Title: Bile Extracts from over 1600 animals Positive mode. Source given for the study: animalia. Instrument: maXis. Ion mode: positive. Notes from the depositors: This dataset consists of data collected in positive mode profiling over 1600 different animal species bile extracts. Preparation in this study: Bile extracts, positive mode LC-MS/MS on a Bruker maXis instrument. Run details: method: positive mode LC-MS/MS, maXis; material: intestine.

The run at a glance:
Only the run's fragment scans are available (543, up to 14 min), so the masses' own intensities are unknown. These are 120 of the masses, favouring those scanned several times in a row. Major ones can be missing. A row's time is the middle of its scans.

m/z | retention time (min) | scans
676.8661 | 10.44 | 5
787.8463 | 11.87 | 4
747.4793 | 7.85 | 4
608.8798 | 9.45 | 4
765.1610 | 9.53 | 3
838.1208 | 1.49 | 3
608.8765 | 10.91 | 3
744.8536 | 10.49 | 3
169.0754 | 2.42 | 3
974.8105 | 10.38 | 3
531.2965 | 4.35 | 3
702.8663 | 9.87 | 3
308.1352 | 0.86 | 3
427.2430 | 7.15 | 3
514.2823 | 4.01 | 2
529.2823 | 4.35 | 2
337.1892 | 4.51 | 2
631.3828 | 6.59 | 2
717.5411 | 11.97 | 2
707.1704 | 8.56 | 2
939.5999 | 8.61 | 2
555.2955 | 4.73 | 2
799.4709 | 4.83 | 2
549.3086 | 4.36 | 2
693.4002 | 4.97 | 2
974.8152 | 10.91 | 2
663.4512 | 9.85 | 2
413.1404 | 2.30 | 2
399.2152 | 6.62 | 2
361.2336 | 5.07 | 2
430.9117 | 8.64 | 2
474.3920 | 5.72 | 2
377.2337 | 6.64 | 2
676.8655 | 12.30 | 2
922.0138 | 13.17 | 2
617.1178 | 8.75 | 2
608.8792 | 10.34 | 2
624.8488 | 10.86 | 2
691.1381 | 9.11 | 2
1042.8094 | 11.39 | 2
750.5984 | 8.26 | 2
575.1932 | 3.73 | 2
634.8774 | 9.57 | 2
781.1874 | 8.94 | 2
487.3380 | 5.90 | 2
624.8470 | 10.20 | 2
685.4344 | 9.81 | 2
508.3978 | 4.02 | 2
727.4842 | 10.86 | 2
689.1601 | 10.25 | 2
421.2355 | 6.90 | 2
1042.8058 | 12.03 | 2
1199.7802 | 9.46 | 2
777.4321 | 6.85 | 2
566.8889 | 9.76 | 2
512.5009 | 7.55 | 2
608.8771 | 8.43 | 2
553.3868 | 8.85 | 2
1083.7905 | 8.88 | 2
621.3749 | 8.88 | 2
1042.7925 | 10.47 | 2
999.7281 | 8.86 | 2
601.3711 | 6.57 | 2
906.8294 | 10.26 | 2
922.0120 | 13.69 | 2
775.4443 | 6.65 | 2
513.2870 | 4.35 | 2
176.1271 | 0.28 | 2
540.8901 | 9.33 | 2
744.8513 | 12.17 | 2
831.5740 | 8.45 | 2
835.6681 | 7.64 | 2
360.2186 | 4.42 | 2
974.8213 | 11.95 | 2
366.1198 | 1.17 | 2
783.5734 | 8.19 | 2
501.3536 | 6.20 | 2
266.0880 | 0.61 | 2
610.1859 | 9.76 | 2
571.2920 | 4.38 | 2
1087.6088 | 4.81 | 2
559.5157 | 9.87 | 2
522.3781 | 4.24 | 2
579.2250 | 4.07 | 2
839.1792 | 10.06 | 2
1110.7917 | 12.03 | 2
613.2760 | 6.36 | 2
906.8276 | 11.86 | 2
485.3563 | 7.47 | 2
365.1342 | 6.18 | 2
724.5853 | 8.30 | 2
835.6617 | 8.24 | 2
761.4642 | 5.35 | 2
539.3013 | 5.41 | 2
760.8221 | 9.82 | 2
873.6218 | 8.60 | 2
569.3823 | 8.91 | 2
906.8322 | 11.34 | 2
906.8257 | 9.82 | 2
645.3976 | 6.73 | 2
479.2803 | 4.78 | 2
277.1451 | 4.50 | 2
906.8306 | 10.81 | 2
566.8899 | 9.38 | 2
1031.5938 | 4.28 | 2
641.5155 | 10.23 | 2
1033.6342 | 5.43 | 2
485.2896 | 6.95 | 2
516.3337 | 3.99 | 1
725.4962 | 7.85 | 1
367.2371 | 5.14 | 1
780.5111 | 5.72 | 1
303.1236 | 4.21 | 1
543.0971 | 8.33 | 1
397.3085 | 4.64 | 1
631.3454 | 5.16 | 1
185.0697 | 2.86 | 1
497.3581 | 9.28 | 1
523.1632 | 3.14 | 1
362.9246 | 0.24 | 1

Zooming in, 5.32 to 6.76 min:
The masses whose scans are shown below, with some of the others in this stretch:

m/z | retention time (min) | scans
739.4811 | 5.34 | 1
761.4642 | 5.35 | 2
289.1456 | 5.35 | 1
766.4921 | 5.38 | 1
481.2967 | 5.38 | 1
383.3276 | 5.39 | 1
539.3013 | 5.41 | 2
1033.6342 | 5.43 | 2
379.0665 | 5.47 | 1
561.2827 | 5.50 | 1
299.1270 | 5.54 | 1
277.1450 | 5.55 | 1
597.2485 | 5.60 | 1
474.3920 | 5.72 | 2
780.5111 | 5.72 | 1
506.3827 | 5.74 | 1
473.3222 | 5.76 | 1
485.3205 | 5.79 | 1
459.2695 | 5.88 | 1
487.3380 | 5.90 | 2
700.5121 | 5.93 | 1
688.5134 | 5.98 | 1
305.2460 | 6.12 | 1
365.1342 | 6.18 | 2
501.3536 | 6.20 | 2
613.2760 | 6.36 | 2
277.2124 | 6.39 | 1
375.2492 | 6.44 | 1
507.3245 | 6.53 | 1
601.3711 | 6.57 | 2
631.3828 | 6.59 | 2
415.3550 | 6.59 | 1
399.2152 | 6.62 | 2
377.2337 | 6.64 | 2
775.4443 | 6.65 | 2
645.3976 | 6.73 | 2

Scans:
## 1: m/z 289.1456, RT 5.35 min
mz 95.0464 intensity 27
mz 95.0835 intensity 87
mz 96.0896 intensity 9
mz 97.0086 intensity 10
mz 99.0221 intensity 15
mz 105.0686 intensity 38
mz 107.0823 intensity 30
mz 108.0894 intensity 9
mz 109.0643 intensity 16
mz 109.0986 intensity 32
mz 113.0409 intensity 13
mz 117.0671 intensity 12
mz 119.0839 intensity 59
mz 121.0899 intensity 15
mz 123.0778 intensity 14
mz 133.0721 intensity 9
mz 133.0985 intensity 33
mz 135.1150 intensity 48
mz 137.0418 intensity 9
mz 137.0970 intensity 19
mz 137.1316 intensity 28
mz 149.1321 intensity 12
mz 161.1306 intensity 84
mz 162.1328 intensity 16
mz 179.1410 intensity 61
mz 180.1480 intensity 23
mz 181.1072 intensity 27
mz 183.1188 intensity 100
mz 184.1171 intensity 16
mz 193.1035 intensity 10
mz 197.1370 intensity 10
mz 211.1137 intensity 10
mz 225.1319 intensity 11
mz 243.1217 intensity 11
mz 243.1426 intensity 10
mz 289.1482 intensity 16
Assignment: Candidate ion formulas, none certain: C13H22N4NaS+ 0.21. By mass alone: 149.1321 C11H17+, 137.0970 C9H13O+.

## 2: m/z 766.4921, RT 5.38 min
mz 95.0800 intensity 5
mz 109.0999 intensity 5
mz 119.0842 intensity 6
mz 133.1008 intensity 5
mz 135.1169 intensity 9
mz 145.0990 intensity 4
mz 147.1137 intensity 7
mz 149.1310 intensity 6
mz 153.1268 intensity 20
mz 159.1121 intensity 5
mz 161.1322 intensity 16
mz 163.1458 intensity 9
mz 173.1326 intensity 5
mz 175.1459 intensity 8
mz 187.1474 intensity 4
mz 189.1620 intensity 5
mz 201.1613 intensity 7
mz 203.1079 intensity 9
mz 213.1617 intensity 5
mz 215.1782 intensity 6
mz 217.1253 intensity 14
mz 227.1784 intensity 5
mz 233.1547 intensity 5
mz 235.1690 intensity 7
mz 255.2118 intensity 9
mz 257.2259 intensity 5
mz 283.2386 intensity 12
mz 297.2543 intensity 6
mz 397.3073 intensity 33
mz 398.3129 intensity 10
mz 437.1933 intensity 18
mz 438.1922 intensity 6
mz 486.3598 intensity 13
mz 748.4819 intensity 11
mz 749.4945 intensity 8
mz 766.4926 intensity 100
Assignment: Mass differences fit H2O to 748.4819. By mass alone: 173.1326 C13H17+, 161.1322 C12H17+, 135.1169 C10H15+, 133.1008 C10H13+.

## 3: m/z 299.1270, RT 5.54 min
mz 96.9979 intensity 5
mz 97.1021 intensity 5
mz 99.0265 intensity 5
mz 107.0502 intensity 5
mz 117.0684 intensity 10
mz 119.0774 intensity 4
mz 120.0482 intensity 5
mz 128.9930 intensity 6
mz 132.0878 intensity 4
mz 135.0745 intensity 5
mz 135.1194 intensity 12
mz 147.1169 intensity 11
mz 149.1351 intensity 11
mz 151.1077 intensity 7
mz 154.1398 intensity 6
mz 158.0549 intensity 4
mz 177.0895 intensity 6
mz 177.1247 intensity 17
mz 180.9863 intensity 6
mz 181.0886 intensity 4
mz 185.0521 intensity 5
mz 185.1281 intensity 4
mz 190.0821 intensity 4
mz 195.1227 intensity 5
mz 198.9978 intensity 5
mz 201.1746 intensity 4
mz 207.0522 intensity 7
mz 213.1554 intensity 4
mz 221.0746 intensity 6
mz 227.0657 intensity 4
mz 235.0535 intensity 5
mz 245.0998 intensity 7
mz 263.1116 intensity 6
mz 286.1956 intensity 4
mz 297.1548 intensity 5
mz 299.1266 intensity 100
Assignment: Ion formula probably C18H19O4+.

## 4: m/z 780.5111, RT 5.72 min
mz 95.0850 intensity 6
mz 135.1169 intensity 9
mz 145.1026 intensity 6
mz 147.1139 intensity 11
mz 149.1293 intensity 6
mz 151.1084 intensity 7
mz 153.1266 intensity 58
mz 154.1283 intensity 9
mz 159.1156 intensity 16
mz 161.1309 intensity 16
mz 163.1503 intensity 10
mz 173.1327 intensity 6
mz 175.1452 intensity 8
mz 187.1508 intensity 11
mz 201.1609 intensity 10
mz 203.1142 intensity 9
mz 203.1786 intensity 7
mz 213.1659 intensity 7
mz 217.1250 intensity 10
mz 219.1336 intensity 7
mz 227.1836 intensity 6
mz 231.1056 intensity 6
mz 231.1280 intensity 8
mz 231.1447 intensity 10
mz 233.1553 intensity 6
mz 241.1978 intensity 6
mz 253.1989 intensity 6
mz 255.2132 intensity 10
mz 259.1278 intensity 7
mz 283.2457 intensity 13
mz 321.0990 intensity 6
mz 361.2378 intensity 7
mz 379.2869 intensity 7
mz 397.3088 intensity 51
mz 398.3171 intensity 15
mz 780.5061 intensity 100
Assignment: By mass alone: 173.1327 C13H17+, 135.1169 C10H15+, 95.0850 C7H11+.

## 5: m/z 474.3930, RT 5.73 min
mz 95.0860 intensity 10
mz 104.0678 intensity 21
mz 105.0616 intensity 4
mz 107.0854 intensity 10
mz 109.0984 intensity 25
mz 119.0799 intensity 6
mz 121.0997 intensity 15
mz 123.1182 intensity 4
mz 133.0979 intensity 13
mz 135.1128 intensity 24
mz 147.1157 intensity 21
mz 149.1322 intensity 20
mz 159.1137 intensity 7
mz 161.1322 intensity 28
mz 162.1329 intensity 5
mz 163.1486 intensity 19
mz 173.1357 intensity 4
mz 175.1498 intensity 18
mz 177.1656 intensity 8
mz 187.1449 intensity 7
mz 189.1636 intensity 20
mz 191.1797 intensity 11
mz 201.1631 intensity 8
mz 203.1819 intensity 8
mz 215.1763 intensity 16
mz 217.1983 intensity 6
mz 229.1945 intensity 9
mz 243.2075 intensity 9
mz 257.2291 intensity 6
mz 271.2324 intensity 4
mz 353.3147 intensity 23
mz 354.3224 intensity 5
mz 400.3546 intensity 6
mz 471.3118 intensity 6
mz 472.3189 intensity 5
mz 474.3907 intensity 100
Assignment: Ion formula C30H52NO3+; adduct and structure open.

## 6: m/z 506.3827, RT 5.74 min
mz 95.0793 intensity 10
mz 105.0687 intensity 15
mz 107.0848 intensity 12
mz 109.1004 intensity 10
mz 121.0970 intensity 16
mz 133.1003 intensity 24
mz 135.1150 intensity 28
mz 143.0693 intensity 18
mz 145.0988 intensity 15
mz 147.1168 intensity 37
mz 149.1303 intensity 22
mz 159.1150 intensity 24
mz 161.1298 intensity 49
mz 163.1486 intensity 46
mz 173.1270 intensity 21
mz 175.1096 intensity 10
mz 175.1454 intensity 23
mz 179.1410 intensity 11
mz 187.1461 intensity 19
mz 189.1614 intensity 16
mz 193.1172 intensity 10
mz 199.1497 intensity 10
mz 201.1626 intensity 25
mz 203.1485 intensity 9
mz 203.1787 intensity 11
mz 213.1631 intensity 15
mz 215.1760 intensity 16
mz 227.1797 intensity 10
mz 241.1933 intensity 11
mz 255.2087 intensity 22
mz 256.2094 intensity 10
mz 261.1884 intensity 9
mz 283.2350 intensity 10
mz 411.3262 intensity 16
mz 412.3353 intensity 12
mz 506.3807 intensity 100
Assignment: Ion formula probably C30H52NO5+.

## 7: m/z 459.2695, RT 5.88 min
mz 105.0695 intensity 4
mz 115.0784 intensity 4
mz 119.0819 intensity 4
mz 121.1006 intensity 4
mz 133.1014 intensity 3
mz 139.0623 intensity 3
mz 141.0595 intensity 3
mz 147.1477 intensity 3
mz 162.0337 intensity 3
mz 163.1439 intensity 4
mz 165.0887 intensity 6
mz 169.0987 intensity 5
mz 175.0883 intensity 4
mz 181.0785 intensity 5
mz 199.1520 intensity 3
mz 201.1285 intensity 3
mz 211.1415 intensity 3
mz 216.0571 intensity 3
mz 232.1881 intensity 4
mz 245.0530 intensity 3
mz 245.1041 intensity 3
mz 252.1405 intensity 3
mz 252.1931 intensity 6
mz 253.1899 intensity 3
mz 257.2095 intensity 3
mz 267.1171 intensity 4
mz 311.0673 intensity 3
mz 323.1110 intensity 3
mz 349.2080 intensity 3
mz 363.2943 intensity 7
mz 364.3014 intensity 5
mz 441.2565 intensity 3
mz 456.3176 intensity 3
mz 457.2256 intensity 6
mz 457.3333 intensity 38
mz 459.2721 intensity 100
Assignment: By mass alone: 147.1477 C7H19N2O+, 133.1014 C10H13+, 121.1006 C9H13+, 105.0695 C8H9+.

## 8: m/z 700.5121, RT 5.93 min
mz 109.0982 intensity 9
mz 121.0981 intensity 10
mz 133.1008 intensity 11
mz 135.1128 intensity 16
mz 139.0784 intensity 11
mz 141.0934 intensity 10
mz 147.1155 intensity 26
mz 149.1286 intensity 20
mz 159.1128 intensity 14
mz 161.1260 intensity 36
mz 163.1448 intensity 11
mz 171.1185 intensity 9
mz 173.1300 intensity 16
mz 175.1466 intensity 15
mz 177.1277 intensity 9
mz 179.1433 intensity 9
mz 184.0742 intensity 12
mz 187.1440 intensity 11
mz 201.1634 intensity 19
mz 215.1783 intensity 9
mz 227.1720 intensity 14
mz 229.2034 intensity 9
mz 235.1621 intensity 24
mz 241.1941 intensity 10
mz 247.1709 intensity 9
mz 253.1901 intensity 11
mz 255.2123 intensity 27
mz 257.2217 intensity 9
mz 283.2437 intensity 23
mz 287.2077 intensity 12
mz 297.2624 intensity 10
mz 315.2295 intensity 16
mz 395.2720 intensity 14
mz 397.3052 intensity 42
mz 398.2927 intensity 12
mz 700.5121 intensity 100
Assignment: By mass alone: 133.1008 C10H13+.

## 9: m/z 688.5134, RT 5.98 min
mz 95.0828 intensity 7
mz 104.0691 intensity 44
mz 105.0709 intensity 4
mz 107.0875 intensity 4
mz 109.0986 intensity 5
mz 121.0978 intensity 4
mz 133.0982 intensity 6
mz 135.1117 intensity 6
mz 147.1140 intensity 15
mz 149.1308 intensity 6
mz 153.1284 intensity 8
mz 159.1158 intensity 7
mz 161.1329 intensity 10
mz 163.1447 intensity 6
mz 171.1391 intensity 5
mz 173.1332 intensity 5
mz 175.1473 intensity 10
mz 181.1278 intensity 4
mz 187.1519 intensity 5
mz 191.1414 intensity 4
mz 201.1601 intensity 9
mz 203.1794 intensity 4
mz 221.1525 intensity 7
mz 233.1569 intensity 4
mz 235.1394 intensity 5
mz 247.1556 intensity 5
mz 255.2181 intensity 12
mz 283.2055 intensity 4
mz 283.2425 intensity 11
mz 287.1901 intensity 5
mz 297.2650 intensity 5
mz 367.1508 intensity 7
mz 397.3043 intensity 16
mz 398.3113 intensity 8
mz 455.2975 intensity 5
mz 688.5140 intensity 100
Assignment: By mass alone: 173.1332 C13H17+, 161.1329 C12H17+, 135.1117 C5H15N2O2+.

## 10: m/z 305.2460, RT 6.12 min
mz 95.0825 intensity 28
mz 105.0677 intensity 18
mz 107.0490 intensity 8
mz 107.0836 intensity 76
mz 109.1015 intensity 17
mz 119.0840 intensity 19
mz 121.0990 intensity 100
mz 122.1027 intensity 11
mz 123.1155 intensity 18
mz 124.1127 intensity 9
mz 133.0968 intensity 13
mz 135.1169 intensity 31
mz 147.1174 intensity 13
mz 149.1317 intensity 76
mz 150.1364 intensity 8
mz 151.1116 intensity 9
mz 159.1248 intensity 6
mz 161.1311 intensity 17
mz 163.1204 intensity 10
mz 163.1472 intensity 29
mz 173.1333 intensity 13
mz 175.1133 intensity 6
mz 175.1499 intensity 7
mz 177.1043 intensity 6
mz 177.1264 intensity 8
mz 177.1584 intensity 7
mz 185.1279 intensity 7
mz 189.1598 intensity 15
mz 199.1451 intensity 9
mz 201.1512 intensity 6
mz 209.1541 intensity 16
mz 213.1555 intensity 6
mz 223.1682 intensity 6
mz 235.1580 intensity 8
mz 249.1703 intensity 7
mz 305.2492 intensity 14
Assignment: Ion formula C20H33O2+; adduct and structure open. Some main peaks are unassigned, so the spectrum may be mixed.

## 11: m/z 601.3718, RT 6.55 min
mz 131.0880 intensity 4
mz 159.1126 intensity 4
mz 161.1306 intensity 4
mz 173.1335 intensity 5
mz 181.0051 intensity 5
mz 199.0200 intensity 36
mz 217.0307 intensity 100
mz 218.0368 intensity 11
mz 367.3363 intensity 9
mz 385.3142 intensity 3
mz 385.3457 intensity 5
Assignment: Likely formula C33H54O8 ([M+Na]+, ion C33H54NaO8+). (p = 0.90). Class: Steroids and steroid derivatives.
Peaks: 173.1335 = C13H17+; 199.0200 = C6H8NaO6+; 217.0307 = C6H10NaO7+; 367.3363 = C27H43+

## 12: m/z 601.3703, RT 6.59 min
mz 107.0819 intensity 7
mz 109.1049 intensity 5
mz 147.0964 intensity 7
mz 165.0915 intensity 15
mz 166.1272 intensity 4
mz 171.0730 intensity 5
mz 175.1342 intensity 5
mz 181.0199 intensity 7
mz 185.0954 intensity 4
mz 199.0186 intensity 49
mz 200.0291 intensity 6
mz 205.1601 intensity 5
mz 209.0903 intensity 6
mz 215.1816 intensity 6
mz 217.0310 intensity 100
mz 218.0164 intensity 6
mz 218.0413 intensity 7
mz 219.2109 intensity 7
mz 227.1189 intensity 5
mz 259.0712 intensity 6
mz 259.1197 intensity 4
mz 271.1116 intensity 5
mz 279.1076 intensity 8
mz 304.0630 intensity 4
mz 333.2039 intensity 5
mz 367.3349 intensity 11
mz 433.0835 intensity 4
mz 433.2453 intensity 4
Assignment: Likely formula C33H54O8 ([M+Na]+, ion C33H54NaO8+). (p = 0.86). Class: Steroids and steroid derivatives. This scan alone may not settle the call.
Peaks: 165.0915 = C10H13O2+; 185.0954 = C13H13O+; 217.0310 = C6H10NaO7+; 219.2109 = C16H27+; 271.1116 = C20H15O+; 279.1076 = C11H19O8+

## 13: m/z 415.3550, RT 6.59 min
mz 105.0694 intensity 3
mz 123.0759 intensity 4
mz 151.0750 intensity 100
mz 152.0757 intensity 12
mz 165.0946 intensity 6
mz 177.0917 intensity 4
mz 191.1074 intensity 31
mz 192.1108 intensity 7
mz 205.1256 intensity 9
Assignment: Candidate ion formulas, none certain: C28H47O2+ 0.67. Assuming C28H47O2+: fragment formulas: 191.1074 C12H15O2+, 177.0917 C11H13O2+, 151.0750 C9H11O2+.

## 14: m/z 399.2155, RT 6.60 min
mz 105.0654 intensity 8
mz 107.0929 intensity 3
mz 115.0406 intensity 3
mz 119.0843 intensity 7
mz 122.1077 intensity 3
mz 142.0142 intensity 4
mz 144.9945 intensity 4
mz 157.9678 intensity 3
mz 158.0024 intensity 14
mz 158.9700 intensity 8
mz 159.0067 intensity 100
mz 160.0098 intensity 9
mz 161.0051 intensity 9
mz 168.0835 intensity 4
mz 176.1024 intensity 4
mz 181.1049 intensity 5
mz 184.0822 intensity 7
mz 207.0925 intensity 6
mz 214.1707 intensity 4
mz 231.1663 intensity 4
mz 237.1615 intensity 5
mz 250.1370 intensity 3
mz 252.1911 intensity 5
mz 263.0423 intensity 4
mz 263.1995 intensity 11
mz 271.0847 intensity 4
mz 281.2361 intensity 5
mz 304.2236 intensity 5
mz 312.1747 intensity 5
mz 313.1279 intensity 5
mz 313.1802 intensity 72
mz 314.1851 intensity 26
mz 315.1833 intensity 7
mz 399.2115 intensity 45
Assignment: Ion formula probably C24H31O5+. (p = 0.84).
Chance of each structure for C24H30O5 [M+H]+: 0.26 Beraprost, CC#CCC(C)C(O)C=CC1C(O)CC2Oc3c(CCCC(=O)O)cccc3C21; 0.04 Cc1cc(C)c(C2=C(OC(=O)OC(C)C)C3(C)C4CCC(O4)C3(C)C2=O)c(C)c1; 0.70 none of these
Peaks: 119.0843 = C9H11+; 237.1615 = C18H21+ (loss of C6H10O5); 263.1995 = C17H27O2+ (loss of C7H4O3); 313.1802 = C20H25O3+ (loss of C4H6O2); 399.2115 = precursor

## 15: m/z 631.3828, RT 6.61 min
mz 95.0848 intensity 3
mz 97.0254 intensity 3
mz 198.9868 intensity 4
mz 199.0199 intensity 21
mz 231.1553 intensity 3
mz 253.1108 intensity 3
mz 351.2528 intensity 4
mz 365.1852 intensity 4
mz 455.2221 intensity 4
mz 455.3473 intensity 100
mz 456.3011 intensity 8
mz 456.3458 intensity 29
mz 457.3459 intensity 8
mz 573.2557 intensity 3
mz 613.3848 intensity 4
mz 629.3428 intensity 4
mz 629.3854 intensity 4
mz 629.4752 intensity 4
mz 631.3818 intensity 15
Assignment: Likely formula C34H56O9 ([M+Na]+, ion C34H56NaO9+). (p = 0.80).
Peaks: 199.0199 = C6H8NaO6+; 455.3473 = C28H48NaO3+ (loss of C6H8O6); 631.3818 = precursor

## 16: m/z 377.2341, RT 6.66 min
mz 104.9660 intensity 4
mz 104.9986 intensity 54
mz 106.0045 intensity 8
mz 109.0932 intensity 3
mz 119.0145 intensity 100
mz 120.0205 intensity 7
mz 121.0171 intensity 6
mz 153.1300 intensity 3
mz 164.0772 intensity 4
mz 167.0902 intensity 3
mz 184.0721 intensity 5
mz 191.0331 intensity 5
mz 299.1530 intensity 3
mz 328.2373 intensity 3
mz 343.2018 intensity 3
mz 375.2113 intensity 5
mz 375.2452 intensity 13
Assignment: Ion formula probably C19H37O5S+. Another ion of the same compound would help confirm this. Some main peaks are unassigned, so the spectrum may be mixed.

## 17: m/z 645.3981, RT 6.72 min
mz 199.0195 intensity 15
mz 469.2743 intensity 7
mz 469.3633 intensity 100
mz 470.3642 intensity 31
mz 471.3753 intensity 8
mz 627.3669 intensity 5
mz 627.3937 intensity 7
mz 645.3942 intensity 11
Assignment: Likely formula C35H58O9 ([M+Na]+, ion C35H58NaO9+). (p = 0.94).
Peaks: 199.0195 = C6H8NaO6+; 469.2743 = C23H42NaO8+ (loss of C12H16O); 469.3633 = C29H50NaO3+ (loss of C6H8O6); 645.3942 = precursor

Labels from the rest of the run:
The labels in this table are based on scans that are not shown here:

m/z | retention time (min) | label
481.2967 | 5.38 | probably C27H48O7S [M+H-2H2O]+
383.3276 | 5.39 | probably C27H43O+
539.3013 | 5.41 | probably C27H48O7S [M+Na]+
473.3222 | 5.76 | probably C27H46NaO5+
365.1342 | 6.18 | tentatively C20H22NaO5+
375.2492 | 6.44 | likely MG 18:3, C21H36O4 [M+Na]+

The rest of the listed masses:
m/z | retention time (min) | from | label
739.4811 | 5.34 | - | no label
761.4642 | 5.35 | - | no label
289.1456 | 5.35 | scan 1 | no label
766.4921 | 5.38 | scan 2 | no label
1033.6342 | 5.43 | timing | probably [2M+H]+ of the molecule that gives 481.2967 (C27H48O7S)
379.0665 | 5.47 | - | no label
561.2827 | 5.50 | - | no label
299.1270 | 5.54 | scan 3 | tentatively C18H19O4+
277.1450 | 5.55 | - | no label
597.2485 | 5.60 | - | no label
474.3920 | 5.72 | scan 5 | probably C30H52NO3+
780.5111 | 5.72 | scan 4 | no label
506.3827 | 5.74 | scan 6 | tentatively C30H52NO5+
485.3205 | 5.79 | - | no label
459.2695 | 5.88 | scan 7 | no label
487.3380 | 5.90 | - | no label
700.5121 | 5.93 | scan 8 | no label
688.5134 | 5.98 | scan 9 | no label
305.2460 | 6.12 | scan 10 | probably C20H33O2+ (the spectrum may be mixed)
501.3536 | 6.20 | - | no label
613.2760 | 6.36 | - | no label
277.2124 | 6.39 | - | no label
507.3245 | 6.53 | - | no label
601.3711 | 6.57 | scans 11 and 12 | probably C33H54O8 [M+Na]+
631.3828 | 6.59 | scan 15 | probably C34H56O9 [M+Na]+
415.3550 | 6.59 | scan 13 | no label
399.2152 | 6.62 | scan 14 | tentatively C24H31O5+
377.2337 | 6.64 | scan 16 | tentatively C19H37O5S+ (the spectrum may be mixed)
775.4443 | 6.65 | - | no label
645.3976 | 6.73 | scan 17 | probably C35H58O9 [M+Na]+

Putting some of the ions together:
- At 5.38 min, 2 masses probably come from one molecule, C27H48O7S: 481.2967 [M+H-2H2O]+ and 1033.6342 [2M+H]+.